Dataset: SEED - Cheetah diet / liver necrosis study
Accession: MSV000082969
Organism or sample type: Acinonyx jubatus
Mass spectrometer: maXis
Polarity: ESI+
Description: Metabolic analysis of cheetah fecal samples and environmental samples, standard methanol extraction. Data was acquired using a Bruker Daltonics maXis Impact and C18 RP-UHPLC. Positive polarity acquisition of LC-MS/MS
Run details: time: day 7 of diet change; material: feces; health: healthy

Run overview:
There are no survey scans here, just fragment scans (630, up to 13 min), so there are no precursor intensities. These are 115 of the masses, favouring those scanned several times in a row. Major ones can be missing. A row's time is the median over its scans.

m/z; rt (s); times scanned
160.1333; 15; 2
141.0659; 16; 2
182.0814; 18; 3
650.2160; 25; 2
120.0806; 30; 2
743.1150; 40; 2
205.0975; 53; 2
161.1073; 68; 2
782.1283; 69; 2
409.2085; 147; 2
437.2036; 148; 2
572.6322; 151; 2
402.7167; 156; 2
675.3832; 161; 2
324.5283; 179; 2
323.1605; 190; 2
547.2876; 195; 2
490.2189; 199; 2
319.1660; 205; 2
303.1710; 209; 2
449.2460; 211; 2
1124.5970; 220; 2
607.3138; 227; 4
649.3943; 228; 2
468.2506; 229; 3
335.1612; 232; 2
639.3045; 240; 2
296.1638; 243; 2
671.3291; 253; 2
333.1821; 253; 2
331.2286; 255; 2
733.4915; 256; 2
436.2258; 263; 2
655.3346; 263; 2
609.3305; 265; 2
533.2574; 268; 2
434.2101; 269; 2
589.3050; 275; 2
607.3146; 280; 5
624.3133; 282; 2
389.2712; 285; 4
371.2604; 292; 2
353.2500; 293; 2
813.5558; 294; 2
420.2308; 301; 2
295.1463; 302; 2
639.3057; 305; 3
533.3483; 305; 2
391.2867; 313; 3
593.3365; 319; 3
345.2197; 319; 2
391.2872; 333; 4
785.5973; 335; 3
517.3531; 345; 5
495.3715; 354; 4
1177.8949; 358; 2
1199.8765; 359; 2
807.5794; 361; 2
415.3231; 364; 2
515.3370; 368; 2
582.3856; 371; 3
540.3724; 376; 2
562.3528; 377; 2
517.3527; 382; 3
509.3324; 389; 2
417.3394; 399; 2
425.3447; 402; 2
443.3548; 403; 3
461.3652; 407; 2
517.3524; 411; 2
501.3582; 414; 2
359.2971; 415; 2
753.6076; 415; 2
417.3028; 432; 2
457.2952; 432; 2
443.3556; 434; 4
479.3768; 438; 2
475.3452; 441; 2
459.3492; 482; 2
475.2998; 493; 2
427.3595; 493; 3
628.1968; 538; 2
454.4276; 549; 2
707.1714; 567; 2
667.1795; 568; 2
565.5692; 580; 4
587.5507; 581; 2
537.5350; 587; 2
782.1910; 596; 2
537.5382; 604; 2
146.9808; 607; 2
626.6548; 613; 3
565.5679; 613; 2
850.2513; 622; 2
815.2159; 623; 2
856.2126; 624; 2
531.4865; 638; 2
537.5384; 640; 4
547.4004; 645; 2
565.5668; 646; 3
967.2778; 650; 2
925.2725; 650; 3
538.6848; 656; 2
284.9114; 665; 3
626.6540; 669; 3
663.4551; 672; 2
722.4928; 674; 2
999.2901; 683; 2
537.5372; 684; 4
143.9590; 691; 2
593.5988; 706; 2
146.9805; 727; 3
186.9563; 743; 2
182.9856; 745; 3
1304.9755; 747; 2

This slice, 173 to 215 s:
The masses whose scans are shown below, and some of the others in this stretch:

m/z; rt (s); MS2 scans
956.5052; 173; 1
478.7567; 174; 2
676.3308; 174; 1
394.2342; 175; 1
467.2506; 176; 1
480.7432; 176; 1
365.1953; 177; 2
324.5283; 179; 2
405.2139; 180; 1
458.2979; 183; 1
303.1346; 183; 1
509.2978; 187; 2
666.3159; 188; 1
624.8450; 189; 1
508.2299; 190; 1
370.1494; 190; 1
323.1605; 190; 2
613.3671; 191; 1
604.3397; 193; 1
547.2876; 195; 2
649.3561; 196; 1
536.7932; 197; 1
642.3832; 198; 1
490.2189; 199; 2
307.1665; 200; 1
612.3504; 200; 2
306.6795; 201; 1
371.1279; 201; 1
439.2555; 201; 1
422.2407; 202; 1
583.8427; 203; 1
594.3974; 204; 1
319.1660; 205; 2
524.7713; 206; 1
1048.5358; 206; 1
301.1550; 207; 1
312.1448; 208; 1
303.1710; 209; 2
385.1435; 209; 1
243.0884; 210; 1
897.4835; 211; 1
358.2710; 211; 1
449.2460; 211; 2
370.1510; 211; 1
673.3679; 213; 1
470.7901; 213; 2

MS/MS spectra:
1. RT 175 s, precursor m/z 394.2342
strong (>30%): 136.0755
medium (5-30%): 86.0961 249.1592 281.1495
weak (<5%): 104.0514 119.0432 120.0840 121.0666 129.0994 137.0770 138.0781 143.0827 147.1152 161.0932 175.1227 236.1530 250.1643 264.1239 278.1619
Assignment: Ion C20H32N3O5+, likely [M+H]+ of C20H31N3O5; structure open.
Structure candidates for C20H31N3O5 [M+H]+, most likely first: 0.06 Leu-Tyr-Val, CC(C)CC(N)C(=O)NC(Cc1ccc(O)cc1)C(=O)NC(C(=O)O)C(C)C | 0.04 Tyr-Ile-Val, CCC(C)C(NC(=O)C(N)Cc1ccc(O)cc1)C(=O)NC(C(=O)O)C(C)C | 0.90 something else
Fragment ions: m/z 86.0961 C5H12N+ | m/z 136.0755 C8H10NO+ | m/z 281.1495 C14H21N2O4+ (C6H11NO lost)

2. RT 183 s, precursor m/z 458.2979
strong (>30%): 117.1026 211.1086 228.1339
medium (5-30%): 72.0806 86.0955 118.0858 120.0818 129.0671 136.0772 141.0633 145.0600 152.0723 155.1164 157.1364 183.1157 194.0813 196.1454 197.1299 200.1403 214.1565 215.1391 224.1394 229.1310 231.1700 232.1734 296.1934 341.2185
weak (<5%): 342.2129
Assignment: Ion C21H40N5O6+, likely [M+H]+ of C21H39N5O6; structure open.
Structure candidates for C21H39N5O6 [M+H]+, most likely first: 0.11 CC(C)CC(NC(=O)C(CCC(N)=O)NC(=O)C(N)C(C)C)C(=O)NC(C(=O)O)C(C)C (in silico) | 0.03 CCC(C)C(NC(=O)C(CCC(N)=O)NC(=O)C(N)C(C)C)C(=O)NC(C(=O)O)C(C)C (in silico) | 0.86 something else
Fragment ions: m/z 72.0806 C4H10N+ | m/z 117.1026 C5H13N2O+ | m/z 120.0818 C8H10N+ | m/z 129.0671 C5H9N2O2+ | m/z 136.0772 C8H10NO+ | m/z 152.0723 C8H10NO2+ | m/z 194.0813 C10H12NO3+ | m/z 196.1454 C10H18N3O+ | m/z 197.1299 C10H17N2O2+ | m/z 200.1403 C9H18N3O2+ | m/z 211.1086 C10H15N2O3+ | m/z 214.1565 C10H20N3O2+ | m/z 224.1394 C11H18N3O2+ | m/z 229.1310 C9H17N4O3+ | m/z 296.1934 C10H26N5O5+ (C11H14O lost) | m/z 341.2185 C16H29N4O4+ (C5H11NO2 lost)

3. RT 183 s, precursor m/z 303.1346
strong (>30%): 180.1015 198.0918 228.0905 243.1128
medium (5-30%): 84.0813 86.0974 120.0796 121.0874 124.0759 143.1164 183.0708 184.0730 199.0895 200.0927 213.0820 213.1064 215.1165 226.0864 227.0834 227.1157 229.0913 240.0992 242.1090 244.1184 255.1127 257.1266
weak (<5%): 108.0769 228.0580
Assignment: Losses from the precursor: C2H4O2 to 243.1128. Fragments with one fitting formula: 86.0974 C5H12N+, 84.0813 C5H10N+. Formula: undetermined. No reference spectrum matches.

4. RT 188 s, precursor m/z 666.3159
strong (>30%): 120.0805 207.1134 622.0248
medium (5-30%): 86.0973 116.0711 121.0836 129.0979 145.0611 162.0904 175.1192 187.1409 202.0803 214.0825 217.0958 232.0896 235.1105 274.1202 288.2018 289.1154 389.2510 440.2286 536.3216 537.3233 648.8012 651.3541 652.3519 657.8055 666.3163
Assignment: Tentative composition C26H48N7O11S+. A better scan would help confirm this.
Fragment ions: m/z 86.0973 C5H12N+ | m/z 116.0711 C5H10NO2+ | m/z 120.0805 C8H10N+ | m/z 145.0611 C5H9N2O3+ | m/z 175.1192 C6H15N4O2+ | m/z 207.1134 C11H15N2O2+ | m/z 214.0825 C8H12N3O4+ | m/z 288.2018 C15H30NO2S+ | m/z 666.3163 C26H48N7O11S+ (precursor)

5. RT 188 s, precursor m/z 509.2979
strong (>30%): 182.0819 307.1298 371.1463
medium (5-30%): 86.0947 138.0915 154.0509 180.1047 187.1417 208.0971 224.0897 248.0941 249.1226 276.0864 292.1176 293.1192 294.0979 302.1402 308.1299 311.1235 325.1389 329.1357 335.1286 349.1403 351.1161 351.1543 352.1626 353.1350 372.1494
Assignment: Ion C25H41N4O7+, likely [M+H]+ of C25H40N4O7; structure open. Class: Polypeptides. A better scan would help confirm this.
Fragment ions: m/z 138.0915 C8H12NO+ | m/z 154.0509 C7H8NO3+ | m/z 182.0819 C9H12NO3+ | m/z 208.0971 C11H14NO3+ | m/z 224.0897 C6H14N3O6+ | m/z 248.0941 C13H14NO4+ | m/z 276.0864 C12H12N4O4+• | m/z 292.1176 C13H16N4O4+• | m/z 294.0979 C14H16NO6+ | m/z 302.1402 C17H20NO4+ | m/z 307.1298 C15H19N2O5+ | m/z 329.1357 C14H21N2O7+ (C11H20N2 lost) | m/z 349.1403 C17H21N2O6+ (C8H20N2O lost) | m/z 353.1350 C16H21N2O7+ (C9H20N2 lost)

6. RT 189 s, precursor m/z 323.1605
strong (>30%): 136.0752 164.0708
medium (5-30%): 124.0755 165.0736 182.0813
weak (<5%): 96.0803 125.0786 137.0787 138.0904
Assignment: Tentative composition C16H23N2O5+.
Fragment ions: m/z 124.0755 C7H10NO+ (C9H13NO4 lost) | m/z 164.0708 C9H10NO2+ (C7H13NO3 lost) | m/z 182.0813 C9H12NO3+ (C7H11NO2 lost)

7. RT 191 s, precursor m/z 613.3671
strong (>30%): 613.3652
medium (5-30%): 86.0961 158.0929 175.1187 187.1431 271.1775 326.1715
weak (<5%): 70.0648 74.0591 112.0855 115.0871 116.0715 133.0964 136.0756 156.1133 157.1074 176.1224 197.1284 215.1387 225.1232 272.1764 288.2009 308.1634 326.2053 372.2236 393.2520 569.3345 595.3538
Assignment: Fragments with one fitting formula: 158.0929 C6H12N3O2+, 156.1133 C7H14N3O+, 116.0715 C5H10NO2+, 115.0871 C5H11N2O+, 86.0961 C5H12N+, 70.0648 C4H8N+. Formula: undetermined. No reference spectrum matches.

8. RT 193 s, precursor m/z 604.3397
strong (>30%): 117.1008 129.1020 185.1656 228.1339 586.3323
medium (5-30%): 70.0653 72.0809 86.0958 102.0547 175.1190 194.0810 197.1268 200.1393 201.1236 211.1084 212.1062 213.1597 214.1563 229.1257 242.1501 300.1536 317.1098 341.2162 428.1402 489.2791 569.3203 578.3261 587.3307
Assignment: Fragments with one fitting formula: 102.0547 C4H8NO2+, 72.0809 C4H10N+, 70.0653 C4H8N+. Formula: undetermined. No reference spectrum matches.

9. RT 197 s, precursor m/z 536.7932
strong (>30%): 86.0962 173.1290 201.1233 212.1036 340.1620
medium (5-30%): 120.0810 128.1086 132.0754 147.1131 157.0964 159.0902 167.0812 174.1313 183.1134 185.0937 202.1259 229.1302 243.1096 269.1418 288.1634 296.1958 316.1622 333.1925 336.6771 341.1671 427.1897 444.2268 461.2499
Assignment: Fragments with one fitting formula: 147.1131 C6H15N2O2+, 120.0810 C8H10N+, 86.0962 C5H12N+. Formula: undetermined. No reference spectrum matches.

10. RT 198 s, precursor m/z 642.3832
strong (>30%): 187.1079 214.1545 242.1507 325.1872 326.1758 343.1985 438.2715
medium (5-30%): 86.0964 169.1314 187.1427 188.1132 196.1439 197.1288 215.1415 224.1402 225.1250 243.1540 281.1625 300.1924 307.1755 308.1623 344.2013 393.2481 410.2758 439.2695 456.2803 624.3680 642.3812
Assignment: Ion C29H52N7O9+, likely [M+H]+ of C29H51N7O9; structure open.
Fragment ions: m/z 86.0964 C5H12N+ | m/z 187.1079 C8H15N2O3+ | m/z 196.1439 C8H16N6+• | m/z 197.1288 C10H17N2O2+ | m/z 224.1402 C11H18N3O2+ | m/z 225.1250 C11H17N2O3+ | m/z 242.1507 C11H20N3O3+ | m/z 281.1625 C13H21N4O3+ | m/z 300.1924 C14H26N3O4+ | m/z 326.1758 C20H24NO3+ | m/z 456.2803 C16H38N7O8+ (C13H14O lost) | m/z 642.3812 C29H52N7O9+ (precursor)

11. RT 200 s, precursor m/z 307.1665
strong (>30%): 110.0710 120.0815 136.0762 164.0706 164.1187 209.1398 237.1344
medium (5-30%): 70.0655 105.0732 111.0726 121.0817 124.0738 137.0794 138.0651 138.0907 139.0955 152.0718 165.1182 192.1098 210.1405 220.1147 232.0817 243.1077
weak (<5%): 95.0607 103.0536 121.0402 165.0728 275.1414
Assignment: Fragments with one fitting formula: 164.1187 C9H14N3+, 152.0718 C8H10NO2+, 120.0815 C8H10N+, 110.0710 C5H8N3+, 70.0655 C4H8N+. Formula: undetermined. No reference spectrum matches.

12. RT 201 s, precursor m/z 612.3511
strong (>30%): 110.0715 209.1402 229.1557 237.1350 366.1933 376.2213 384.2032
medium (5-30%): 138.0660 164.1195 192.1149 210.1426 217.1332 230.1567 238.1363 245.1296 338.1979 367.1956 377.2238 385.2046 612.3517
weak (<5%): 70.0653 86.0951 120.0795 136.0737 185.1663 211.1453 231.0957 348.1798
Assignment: Ion C31H46N7O6+, likely [M+H]+ of C31H45N7O6; structure open. Class: Polypeptides.
Fragment ions: m/z 110.0715 C5H8N3+ | m/z 138.0660 C6H8N3O+ | m/z 164.1195 C9H14N3+ | m/z 192.1149 C10H14N3O+ | m/z 229.1557 C11H21N2O3+ | m/z 245.1296 C14H17N2O2+ | m/z 376.2213 C15H30N5O6+ | m/z 384.2032 C20H26N5O3+ | m/z 612.3517 C31H46N7O6+ (precursor)

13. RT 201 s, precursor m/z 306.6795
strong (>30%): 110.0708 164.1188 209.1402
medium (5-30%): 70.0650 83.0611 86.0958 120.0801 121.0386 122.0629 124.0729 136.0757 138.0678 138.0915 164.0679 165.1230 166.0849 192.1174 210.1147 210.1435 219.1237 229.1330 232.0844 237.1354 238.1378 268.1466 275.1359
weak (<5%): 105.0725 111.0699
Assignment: Fragments with one fitting formula: 83.0611 C4H7N2+, 70.0650 C4H8N+. Formula: undetermined. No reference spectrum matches.

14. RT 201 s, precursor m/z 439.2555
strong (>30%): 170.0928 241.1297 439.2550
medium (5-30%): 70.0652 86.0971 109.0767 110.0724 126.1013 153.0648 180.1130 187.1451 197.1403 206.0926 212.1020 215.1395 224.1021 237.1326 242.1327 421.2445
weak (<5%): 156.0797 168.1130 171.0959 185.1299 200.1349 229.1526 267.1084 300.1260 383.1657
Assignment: Ion C21H35N4O6+, likely [M+H]+ of C21H34N4O6; structure open.
Fragment ions: m/z 70.0652 C4H8N+ | m/z 86.0971 C5H12N+ | m/z 109.0767 C6H9N2+ | m/z 110.0724 C5H8N3+ | m/z 168.1130 C8H14N3O+ | m/z 170.0928 C7H12N3O2+ | m/z 185.1299 C9H17N2O2+ | m/z 187.1451 C9H19N2O2+ | m/z 197.1403 C9H17N4O+ | m/z 206.0926 C10H12N3O2+ | m/z 215.1395 C10H19N2O3+ | m/z 241.1297 C10H17N4O3+ (C11H18O3 lost) | m/z 421.2445 C21H33N4O5+ (H2O lost) | m/z 439.2550 C21H35N4O6+ (precursor)

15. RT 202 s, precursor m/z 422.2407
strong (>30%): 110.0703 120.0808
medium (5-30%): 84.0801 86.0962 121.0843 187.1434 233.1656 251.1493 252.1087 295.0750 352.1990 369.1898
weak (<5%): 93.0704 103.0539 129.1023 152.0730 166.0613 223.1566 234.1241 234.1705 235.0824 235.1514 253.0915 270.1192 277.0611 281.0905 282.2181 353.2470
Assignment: Fragments with one fitting formula: 120.0808 C8H10N+, 86.0962 C5H12N+. Formula: undetermined. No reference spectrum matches.

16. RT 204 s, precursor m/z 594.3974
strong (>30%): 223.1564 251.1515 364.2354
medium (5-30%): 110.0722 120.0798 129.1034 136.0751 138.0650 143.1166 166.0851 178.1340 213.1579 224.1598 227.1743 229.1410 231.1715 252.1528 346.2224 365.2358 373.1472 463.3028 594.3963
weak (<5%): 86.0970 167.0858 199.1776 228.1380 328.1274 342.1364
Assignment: Ion C29H52N7O6+, likely [M+H]+ of C29H51N7O6; structure open.
Fragment ions: m/z 86.0970 C5H12N+ | m/z 110.0722 C5H8N3+ | m/z 129.1034 C6H13N2O+ | m/z 136.0751 C6H8N4+• | m/z 178.1340 C10H16N3+ | m/z 223.1564 C11H19N4O+ | m/z 229.1410 C8H17N6O2+ | m/z 231.1715 C11H23N2O3+ | m/z 364.2354 C18H30N5O3+ | m/z 463.3028 C23H39N6O4+ (C6H13NO2 lost) | m/z 594.3963 C29H52N7O6+ (precursor)

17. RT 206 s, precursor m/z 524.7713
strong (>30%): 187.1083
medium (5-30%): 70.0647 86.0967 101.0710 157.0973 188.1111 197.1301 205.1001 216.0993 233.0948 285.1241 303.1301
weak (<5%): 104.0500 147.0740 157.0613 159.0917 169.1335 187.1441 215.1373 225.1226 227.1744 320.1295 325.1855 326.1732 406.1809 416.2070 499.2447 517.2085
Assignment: Fragments with one fitting formula: 101.0710 C4H9N2O+, 86.0967 C5H12N+, 70.0647 C4H8N+. Formula: undetermined. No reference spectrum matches.

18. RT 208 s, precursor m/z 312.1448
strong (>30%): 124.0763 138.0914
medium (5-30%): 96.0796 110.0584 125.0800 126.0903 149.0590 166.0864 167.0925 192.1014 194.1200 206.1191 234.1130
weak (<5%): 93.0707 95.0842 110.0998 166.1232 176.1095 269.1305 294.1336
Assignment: The ion is C15H22NO6+.
Fragment ions: m/z 124.0763 C7H10NO+ (C8H12O5 lost) | m/z 138.0914 C8H12NO+ (C7H10O5 lost) | m/z 166.0864 C9H12NO2+ (C6H10O4 lost) | m/z 206.1191 C12H16NO2+ (C3H6O4 lost) | m/z 234.1130 C13H16NO3+ (C2H6O3 lost) | m/z 294.1336 C15H20NO5+ (H2O lost)

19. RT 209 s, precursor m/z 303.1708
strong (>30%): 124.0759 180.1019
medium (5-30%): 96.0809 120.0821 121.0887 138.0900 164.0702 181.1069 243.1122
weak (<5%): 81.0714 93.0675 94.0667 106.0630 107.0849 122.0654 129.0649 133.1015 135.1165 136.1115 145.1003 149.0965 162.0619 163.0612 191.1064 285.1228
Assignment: Tentative composition C17H23N2O3+.
Fragment ions: m/z 96.0809 C6H10N+ | m/z 120.0821 C8H10N+ (C9H13NO3 lost) | m/z 121.0887 C8H11N+• | m/z 124.0759 C7H10NO+ (C10H13NO2 lost) | m/z 180.1019 C10H14NO2+ (C7H9NO lost)

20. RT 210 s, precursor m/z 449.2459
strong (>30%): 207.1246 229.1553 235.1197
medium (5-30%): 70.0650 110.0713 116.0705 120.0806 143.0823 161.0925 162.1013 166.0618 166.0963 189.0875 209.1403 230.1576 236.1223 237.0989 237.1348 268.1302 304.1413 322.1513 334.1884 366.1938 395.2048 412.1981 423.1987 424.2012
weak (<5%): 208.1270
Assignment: Likely magnesium adduct ion: MgC17H37N4O8+.

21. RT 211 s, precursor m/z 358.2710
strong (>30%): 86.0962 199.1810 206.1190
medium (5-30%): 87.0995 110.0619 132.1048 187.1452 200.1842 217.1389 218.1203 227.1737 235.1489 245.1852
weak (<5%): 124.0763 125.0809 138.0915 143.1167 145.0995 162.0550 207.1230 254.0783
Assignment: Tentative composition C18H36N3O4+.
Fragment ions: m/z 86.0962 C5H12N+ | m/z 124.0763 C7H10NO+ | m/z 162.0550 C9H8NO2+ | m/z 187.1452 C9H19N2O2+ (C9H17NO2 lost) | m/z 199.1810 C11H23N2O+ (C7H13NO3 lost)

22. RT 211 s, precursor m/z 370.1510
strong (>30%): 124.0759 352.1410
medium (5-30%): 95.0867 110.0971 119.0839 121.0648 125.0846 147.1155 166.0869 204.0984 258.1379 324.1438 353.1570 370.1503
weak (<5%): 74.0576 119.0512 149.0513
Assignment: Losses from the precursor: H2O to 352.1410. Fragments with one fitting formula: 110.0971 C7H12N+, 95.0867 C7H11+. Formula: undetermined. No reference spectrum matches.

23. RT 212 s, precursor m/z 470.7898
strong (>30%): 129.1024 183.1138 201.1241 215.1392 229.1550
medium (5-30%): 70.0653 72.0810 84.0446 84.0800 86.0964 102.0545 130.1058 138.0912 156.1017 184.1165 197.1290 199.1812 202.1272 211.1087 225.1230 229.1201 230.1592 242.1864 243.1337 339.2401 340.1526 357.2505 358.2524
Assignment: Fragments with one fitting formula: 86.0964 C5H12N+, 84.0446 C4H6NO+, 72.0810 C4H10N+, 70.0653 C4H8N+. Formula: undetermined. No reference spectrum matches.

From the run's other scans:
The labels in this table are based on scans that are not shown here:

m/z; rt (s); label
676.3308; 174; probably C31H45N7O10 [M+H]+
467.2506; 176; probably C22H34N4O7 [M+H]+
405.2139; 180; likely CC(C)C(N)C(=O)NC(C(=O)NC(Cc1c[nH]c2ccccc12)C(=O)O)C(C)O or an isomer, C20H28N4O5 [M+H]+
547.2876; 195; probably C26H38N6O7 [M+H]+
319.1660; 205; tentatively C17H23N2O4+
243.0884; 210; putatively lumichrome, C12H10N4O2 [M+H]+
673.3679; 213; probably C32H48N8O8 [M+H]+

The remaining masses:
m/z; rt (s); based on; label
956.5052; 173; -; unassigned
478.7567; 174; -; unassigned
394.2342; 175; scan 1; probably C20H31N3O5 [M+H]+
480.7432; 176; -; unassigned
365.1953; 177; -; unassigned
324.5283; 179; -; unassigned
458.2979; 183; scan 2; probably C21H39N5O6 [M+H]+
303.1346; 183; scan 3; unassigned
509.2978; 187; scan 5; probably C25H40N4O7 [M+H]+
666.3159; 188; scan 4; tentatively C26H48N7O11S+
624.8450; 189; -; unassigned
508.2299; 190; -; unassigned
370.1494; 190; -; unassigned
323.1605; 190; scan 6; tentatively C16H23N2O5+
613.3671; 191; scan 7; unassigned
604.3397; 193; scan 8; unassigned
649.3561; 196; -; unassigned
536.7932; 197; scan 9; unassigned
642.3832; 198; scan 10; probably C29H51N7O9 [M+H]+
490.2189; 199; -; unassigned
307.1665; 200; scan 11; unassigned
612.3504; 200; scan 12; probably C31H45N7O6 [M+H]+
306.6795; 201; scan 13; unassigned
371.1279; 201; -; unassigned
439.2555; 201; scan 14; probably C21H34N4O6 [M+H]+
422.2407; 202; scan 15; unassigned
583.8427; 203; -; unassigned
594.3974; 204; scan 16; probably C29H51N7O6 [M+H]+
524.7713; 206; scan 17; unassigned
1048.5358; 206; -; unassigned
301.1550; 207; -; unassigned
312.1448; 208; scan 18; C15H22NO6+
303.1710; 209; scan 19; tentatively C17H23N2O3+
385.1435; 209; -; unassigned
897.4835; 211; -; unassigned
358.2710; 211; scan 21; tentatively C18H36N3O4+
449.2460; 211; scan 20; probably a magnesium adduct ion
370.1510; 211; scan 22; unassigned
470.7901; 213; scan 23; unassigned